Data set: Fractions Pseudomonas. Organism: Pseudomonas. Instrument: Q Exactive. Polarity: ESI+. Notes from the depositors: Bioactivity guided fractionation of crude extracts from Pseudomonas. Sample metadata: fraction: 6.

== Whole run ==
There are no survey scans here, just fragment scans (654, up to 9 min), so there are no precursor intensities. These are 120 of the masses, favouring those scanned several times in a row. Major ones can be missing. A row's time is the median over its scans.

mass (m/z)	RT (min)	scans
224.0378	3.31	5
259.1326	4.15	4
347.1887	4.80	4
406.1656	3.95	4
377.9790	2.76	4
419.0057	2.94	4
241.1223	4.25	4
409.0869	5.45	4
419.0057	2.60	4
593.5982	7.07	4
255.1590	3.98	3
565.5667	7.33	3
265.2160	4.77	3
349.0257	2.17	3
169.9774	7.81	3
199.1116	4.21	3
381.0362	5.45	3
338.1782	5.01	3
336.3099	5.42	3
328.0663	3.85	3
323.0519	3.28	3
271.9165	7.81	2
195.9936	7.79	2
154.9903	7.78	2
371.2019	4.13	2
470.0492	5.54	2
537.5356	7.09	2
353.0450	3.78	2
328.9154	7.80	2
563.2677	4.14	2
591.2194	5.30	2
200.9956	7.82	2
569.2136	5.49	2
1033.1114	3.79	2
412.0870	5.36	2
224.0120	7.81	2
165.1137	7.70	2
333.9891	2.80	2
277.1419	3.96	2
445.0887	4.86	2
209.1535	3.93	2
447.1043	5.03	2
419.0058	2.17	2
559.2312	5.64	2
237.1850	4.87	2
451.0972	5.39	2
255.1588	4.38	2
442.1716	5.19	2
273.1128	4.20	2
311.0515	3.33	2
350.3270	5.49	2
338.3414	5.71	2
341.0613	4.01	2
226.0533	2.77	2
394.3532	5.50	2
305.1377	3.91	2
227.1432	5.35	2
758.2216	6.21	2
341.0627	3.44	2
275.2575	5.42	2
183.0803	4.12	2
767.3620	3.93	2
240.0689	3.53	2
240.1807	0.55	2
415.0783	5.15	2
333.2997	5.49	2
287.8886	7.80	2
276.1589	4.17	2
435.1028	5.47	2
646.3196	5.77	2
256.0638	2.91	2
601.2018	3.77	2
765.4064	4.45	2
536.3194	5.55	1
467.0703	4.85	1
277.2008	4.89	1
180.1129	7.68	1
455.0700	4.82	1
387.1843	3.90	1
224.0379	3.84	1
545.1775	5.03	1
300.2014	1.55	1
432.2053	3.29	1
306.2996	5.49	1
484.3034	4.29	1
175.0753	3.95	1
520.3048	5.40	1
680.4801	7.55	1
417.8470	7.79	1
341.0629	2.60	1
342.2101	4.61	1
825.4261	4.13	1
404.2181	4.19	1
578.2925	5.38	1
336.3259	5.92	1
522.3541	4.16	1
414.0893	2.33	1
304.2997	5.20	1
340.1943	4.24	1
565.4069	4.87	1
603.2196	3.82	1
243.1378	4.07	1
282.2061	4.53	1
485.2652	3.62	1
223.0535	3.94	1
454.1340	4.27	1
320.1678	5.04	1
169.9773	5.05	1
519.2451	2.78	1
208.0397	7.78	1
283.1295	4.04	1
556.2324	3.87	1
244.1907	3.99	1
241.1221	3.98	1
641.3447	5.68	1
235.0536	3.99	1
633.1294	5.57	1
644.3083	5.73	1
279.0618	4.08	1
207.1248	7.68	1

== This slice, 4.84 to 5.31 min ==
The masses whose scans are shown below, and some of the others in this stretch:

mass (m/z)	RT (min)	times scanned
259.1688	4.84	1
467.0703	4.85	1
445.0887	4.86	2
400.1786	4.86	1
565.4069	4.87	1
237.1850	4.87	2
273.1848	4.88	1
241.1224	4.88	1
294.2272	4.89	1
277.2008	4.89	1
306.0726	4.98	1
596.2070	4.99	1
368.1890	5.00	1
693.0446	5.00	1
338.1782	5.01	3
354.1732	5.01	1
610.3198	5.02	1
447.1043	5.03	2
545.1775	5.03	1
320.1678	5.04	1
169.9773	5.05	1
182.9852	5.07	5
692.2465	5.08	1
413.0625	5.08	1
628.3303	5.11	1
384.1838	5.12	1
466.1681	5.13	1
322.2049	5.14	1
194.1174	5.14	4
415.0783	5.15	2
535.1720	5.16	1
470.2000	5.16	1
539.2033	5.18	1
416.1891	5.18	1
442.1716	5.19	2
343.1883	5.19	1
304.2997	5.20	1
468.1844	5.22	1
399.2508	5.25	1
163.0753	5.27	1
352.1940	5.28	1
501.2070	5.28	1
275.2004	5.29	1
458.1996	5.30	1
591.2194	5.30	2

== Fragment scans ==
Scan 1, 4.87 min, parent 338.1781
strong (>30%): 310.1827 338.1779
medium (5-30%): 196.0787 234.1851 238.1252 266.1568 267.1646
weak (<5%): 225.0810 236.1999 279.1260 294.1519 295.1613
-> Ion C18H28NO3S+; neutral C18H27NO3S, RDBE 6; structure open.
Peaks:
  196.0787 C10H14NOS+
  234.1851 C15H24NO+
  236.1999 C15H26NO+
  238.1252 C13H20NOS+
  266.1568 C15H24NOS+ (loss of C3H4O2)
  267.1646 C15H25NOS+•
  294.1519 C16H24NO2S+ (loss of C2H4O)
  310.1827 C17H28NO2S+ (loss of CO)
  338.1779 precursor

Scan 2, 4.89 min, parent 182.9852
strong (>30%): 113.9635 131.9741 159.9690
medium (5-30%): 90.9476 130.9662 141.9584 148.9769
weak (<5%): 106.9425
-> Likely iron adduct ion: FeC5H7N2O2+.

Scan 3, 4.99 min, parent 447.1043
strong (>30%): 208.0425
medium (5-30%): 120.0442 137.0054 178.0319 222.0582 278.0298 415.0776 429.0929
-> Likely formula C21H22N2O5S2 ([M+H]+, ion C21H23N2O5S2+).
Peaks:
  120.0442 C7H6NO+
  137.0054 C7H5OS+
  178.0319 C9H8NOS+
  208.0425 C10H10NO2S+
  222.0582 C11H12NO2S+
  278.0298 C13H12NO2S2+
  415.0776 C20H19N2O4S2+ (loss of CH4O)
  429.0929 C21H21N2O4S2+ (loss of H2O)

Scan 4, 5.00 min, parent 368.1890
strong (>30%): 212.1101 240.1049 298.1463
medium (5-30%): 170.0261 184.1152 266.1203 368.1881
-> Likely formula C19H29NO4S ([M+H]+, ion C19H30NO4S+). Likely class: Organooxygen compounds.
Peaks:
  170.0261 C7H8NO2S+
  184.1152 C10H18NS+
  212.1101 C11H18NOS+
  240.1049 C12H18NO2S+
  266.1203 C14H20NO2S+
  298.1463 C15H24NO3S+ (loss of C4H6O)
  368.1881 precursor

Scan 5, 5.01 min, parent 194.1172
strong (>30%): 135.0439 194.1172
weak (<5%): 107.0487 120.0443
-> Ion formula C11H16NO2+; adduct and structure open.
Peaks:
  107.0487 C7H7O+ (loss of C4H9NO)
  120.0443 C7H6NO+ (loss of C4H10O)
  135.0439 C8H7O2+ (loss of C3H9N)
  194.1172 precursor

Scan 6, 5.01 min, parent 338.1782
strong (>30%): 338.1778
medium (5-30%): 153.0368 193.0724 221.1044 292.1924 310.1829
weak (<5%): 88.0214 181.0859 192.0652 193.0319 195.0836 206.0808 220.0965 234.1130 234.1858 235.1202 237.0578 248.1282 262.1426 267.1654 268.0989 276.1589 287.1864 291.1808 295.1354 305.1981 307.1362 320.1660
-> Ion formula probably C18H28NO3S+.
Peaks:
  88.0214 C3H6NS+
  153.0368 C8H9OS+
  181.0859 C10H13O3+
  192.0652 C10H10NO3+
  193.0319 C10H9O2S+
  193.0724 C10H11NO3+•
  195.0836 C11H15OS+
  206.0808 C11H12NO3+
  220.0965 C12H14NO3+
  221.1044 C12H15NO3+•
  234.1130 C13H16NO3+
  234.1858 C15H24NO+
  235.1202 C13H17NO3+•
  237.0578 C12H13O3S+
  248.1282 C14H18NO3+ (loss of C4H10S)
  262.1426 C15H20NO3+ (loss of C3H8S)
  267.1654 C15H25NOS+•
  268.0989 C13H18NO3S+ (loss of C5H10)
  276.1589 C16H22NO3+ (loss of C2H6S)
  287.1864 C18H25NO2+•
  295.1354 C16H23O3S+ (loss of C2H5N)
  305.1981 C18H27NO3+•
  307.1362 C17H23O3S+ (loss of CH5N)
  310.1829 C17H28NO2S+ (loss of CO)
  320.1660 C18H26NO2S+ (loss of H2O)
  338.1778 precursor

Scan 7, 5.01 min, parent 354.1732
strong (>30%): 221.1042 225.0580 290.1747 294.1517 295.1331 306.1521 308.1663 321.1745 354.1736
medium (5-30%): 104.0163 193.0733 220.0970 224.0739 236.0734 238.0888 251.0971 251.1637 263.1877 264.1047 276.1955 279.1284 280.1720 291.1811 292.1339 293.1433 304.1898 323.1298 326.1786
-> Likely formula C18H27NO4S ([M+H]+, ion C18H28NO4S+).
Peaks:
  104.0163 C3H6NOS+
  193.0733 C10H11NO3+•
  220.0970 C12H14NO3+
  221.1042 C12H15NO3+•
  224.0739 C11H14NO2S+
  225.0580 C11H13O3S+
  236.0734 C12H14NO2S+
  238.0888 C12H16NO2S+
  251.0971 C13H17NO2S+•
  251.1637 C15H23O3+
  264.1047 C14H18NO2S+ (loss of C4H10O2)
  276.1955 C17H26NO2+ (loss of CH2O2S)
  279.1284 C15H21NO2S+•
  280.1720 C16H26NOS+ (loss of C2H2O3)
  290.1747 C17H24NO3+ (loss of CH4OS)
  293.1433 C16H23NO2S+•
  294.1517 C16H24NO2S+ (loss of C2H4O2)
  304.1898 C18H26NO3+ (loss of H2OS)
  306.1521 C17H24NO2S+ (loss of CH4O2)
  308.1663 C17H26NO2S+ (loss of CH2O2)
  323.1298 C17H23O4S+ (loss of CH5N)
  326.1786 C17H28NO3S+ (loss of CO)
  354.1736 precursor

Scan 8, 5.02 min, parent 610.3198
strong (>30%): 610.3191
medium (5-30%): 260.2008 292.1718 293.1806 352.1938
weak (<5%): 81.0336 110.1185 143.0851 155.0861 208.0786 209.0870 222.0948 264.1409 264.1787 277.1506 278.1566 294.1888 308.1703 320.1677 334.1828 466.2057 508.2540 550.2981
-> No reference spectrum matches. No formula scored well. Mass differences fit C2H4O2 to 550.2981. By mass alone: 155.0861 C12H11+, 81.0336 C5H5O+.

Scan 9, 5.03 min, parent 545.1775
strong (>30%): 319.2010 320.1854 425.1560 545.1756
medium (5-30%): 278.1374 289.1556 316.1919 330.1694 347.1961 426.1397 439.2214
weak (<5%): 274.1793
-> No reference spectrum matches. Candidate ion formulas, none certain: C26H29N2O11+, score 0.13.

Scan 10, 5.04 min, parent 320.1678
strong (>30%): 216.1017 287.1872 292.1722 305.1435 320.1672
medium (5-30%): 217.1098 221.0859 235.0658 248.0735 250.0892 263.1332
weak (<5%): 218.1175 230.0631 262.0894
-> Ion formula probably C18H26NO2S+.
Peaks:
  216.1017 C13H14NO2+
  218.1175 C13H16NO2+
  248.0735 C13H14NO2S+ (loss of C5H12)
  250.0892 C13H16NO2S+ (loss of C5H10)
  262.0894 C14H16NO2S+ (loss of C4H10)
  287.1872 C18H25NO2+•
  292.1722 C17H26NOS+ (loss of CO)
  305.1435 C17H23NO2S+•
  320.1672 precursor

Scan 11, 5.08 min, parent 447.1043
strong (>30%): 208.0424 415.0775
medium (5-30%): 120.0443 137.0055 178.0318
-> Likely formula C21H22N2O5S2 ([M+H]+, ion C21H23N2O5S2+).
Peaks:
  120.0443 C7H6NO+
  137.0055 C7H5OS+
  178.0318 C9H8NOS+
  208.0424 C10H10NO2S+
  415.0775 C20H19N2O4S2+ (loss of CH4O)

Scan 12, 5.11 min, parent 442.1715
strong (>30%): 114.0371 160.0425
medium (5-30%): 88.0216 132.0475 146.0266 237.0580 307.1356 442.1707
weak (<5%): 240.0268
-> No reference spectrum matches. Candidate ion formulas, none certain: C21H32NO5S2+, score 0.11.

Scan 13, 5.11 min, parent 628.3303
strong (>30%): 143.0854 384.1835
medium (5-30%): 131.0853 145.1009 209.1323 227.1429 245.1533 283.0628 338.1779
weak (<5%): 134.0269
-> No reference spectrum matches. No formula scored well. By mass alone: 145.1009 C11H13+, 143.0854 C11H11+, 131.0853 C10H11+.

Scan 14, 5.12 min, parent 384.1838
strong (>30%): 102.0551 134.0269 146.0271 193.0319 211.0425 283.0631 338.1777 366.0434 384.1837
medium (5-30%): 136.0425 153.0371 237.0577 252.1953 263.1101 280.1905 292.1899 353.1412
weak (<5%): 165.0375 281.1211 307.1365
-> Likely formula C19H29NO5S ([M+H]+, ion C19H30NO5S+). Likely class: Carboxylic acids and derivatives.
Peaks:
  102.0551 C4H8NO2+
  134.0269 C4H8NO2S+
  136.0425 C4H10NO2S+
  146.0271 C5H8NO2S+
  153.0371 C8H9OS+
  165.0375 C9H9OS+
  193.0319 C10H9O2S+
  211.0425 C10H11O3S+
  237.0577 C12H13O3S+
  252.1953 C15H26NO2+
  263.1101 C15H19O2S+
  280.1905 C16H26NO3+
  281.1211 C15H21O3S+
  283.0631 C13H15O5S+
  292.1899 C17H26NO3+ (loss of C2H4O2S)
  307.1365 C17H23O3S+ (loss of C2H7NO2)
  338.1777 C18H28NO3S+ (loss of CH2O2)
  353.1412 C18H25O5S+ (loss of CH5N)
  384.1837 precursor

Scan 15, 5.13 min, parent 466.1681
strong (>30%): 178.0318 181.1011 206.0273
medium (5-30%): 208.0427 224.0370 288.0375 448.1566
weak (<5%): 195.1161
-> Ion formula C26H28NO5S+; adduct and structure open.
Peaks:
  178.0318 C9H8NOS+
  181.1011 C14H13+
  195.1161 C15H15+
  206.0273 C10H8NO2S+
  208.0427 C10H10NO2S+
  224.0370 C10H10NO3S+
  448.1566 C26H26NO4S+ (loss of H2O)

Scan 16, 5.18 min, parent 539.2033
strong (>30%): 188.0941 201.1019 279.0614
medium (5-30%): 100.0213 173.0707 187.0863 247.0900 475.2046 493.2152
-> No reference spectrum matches. Candidate ion formulas, none certain: C29H35N2O4S2+, score 0.27.

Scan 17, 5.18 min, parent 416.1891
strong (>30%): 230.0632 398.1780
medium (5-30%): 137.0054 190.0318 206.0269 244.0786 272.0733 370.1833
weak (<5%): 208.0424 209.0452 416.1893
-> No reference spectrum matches. Candidate ion formulas, none certain: C17H31NNaO9+, score 0.57; C23H30NO4S+, score 0.41. Top candidate: [M+Na]+ of C17H31NO9. Assuming C17H31NNaO9+: peaks explained: 398.1780 C17H29NNaO8+, 370.1833 C16H29NNaO7+, 272.0733 C9H15NNaO7+, 244.0786 C8H15NNaO6+, 230.0632 C7H13NNaO6+, 209.0452 C10H9O5+, 208.0424 C4H11NNaO7+, 206.0269 C4H9NNaO7+, 190.0318 C4H9NNaO6+. Mass differences fit H2O to 398.1780.

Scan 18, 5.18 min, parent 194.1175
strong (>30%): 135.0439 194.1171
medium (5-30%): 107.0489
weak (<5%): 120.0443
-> Ion formula C11H16NO2+; adduct and structure open.
Peaks:
  107.0489 C7H7O+ (loss of C4H9NO)
  120.0443 C7H6NO+ (loss of C4H10O)
  135.0439 C8H7O2+ (loss of C3H9N)
  194.1171 precursor

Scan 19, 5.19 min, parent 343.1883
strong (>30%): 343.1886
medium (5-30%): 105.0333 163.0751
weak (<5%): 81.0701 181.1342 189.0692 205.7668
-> Ion formula C21H27O4+; adduct and structure open.
Peaks:
  81.0701 C6H9+
  105.0333 C7H5O+
  163.0751 C10H11O2+
  343.1886 precursor

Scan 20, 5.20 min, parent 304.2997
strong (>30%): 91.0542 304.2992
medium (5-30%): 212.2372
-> [M]+ of C21H38N: Benzododecinium, CCCCCCCCCCCC[N+](C)(C)Cc1ccccc1, or an isomer much like it. Likely class: Benzene and substituted derivatives.
Peaks:
  91.0542 C7H7+
  212.2372 C14H30N+ (loss of C7H8)
  304.2992 precursor

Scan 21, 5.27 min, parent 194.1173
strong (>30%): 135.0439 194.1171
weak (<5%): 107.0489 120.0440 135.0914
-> Ion formula C11H16NO2+; adduct and structure open.
Peaks:
  107.0489 C7H7O+ (loss of C4H9NO)
  120.0440 C7H6NO+ (loss of C4H10O)
  135.0439 C8H7O2+ (loss of C3H9N)
  194.1171 precursor

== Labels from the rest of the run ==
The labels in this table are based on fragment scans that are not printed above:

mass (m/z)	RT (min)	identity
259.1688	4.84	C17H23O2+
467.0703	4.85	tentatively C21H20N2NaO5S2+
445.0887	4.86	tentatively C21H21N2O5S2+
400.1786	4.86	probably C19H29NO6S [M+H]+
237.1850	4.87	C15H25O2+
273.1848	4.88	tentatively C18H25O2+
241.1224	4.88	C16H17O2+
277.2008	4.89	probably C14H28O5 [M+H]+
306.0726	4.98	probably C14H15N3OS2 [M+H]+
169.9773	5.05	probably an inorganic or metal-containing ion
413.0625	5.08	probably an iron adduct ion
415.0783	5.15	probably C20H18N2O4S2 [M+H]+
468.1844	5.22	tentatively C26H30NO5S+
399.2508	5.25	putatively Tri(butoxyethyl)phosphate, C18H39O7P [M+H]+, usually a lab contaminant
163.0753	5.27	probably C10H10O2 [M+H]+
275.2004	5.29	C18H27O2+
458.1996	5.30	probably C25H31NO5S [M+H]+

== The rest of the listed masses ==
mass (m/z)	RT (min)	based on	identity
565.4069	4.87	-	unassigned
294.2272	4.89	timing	probably [M+NH4]+ of the molecule that gives 277.2008 (C14H28O5)
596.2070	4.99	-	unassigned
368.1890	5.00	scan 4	probably C19H29NO4S [M+H]+
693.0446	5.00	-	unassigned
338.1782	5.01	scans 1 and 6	C18H28NO3S+
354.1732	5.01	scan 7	probably C18H27NO4S [M+H]+
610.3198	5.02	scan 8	unassigned
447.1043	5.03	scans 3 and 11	probably C21H22N2O5S2 [M+H]+
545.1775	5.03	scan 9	unassigned
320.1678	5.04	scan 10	tentatively C18H26NO2S+
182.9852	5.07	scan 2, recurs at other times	probably an iron adduct ion (perhaps background, or a peak's tail)
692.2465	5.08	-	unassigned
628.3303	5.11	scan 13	unassigned
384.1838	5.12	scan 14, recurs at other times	probably C19H29NO5S [M+H]+ (perhaps background, or a peak's tail)
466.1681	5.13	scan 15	C26H28NO5S+
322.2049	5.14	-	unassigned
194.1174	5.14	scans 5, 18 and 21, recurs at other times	C11H16NO2+ (perhaps background, or a peak's tail)
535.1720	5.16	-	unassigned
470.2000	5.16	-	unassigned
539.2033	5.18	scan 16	unassigned
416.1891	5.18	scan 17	unassigned
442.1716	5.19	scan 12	unassigned
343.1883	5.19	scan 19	C21H27O4+
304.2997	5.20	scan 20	Benzododecinium or an isomer, C21H38N [M]+, usually a lab contaminant
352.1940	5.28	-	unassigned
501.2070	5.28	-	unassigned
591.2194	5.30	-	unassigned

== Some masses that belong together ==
- At 4.89 min, 2 masses probably come from one molecule, C14H28O5: 277.2008 [M+H]+ and 294.2272 [M+NH4]+.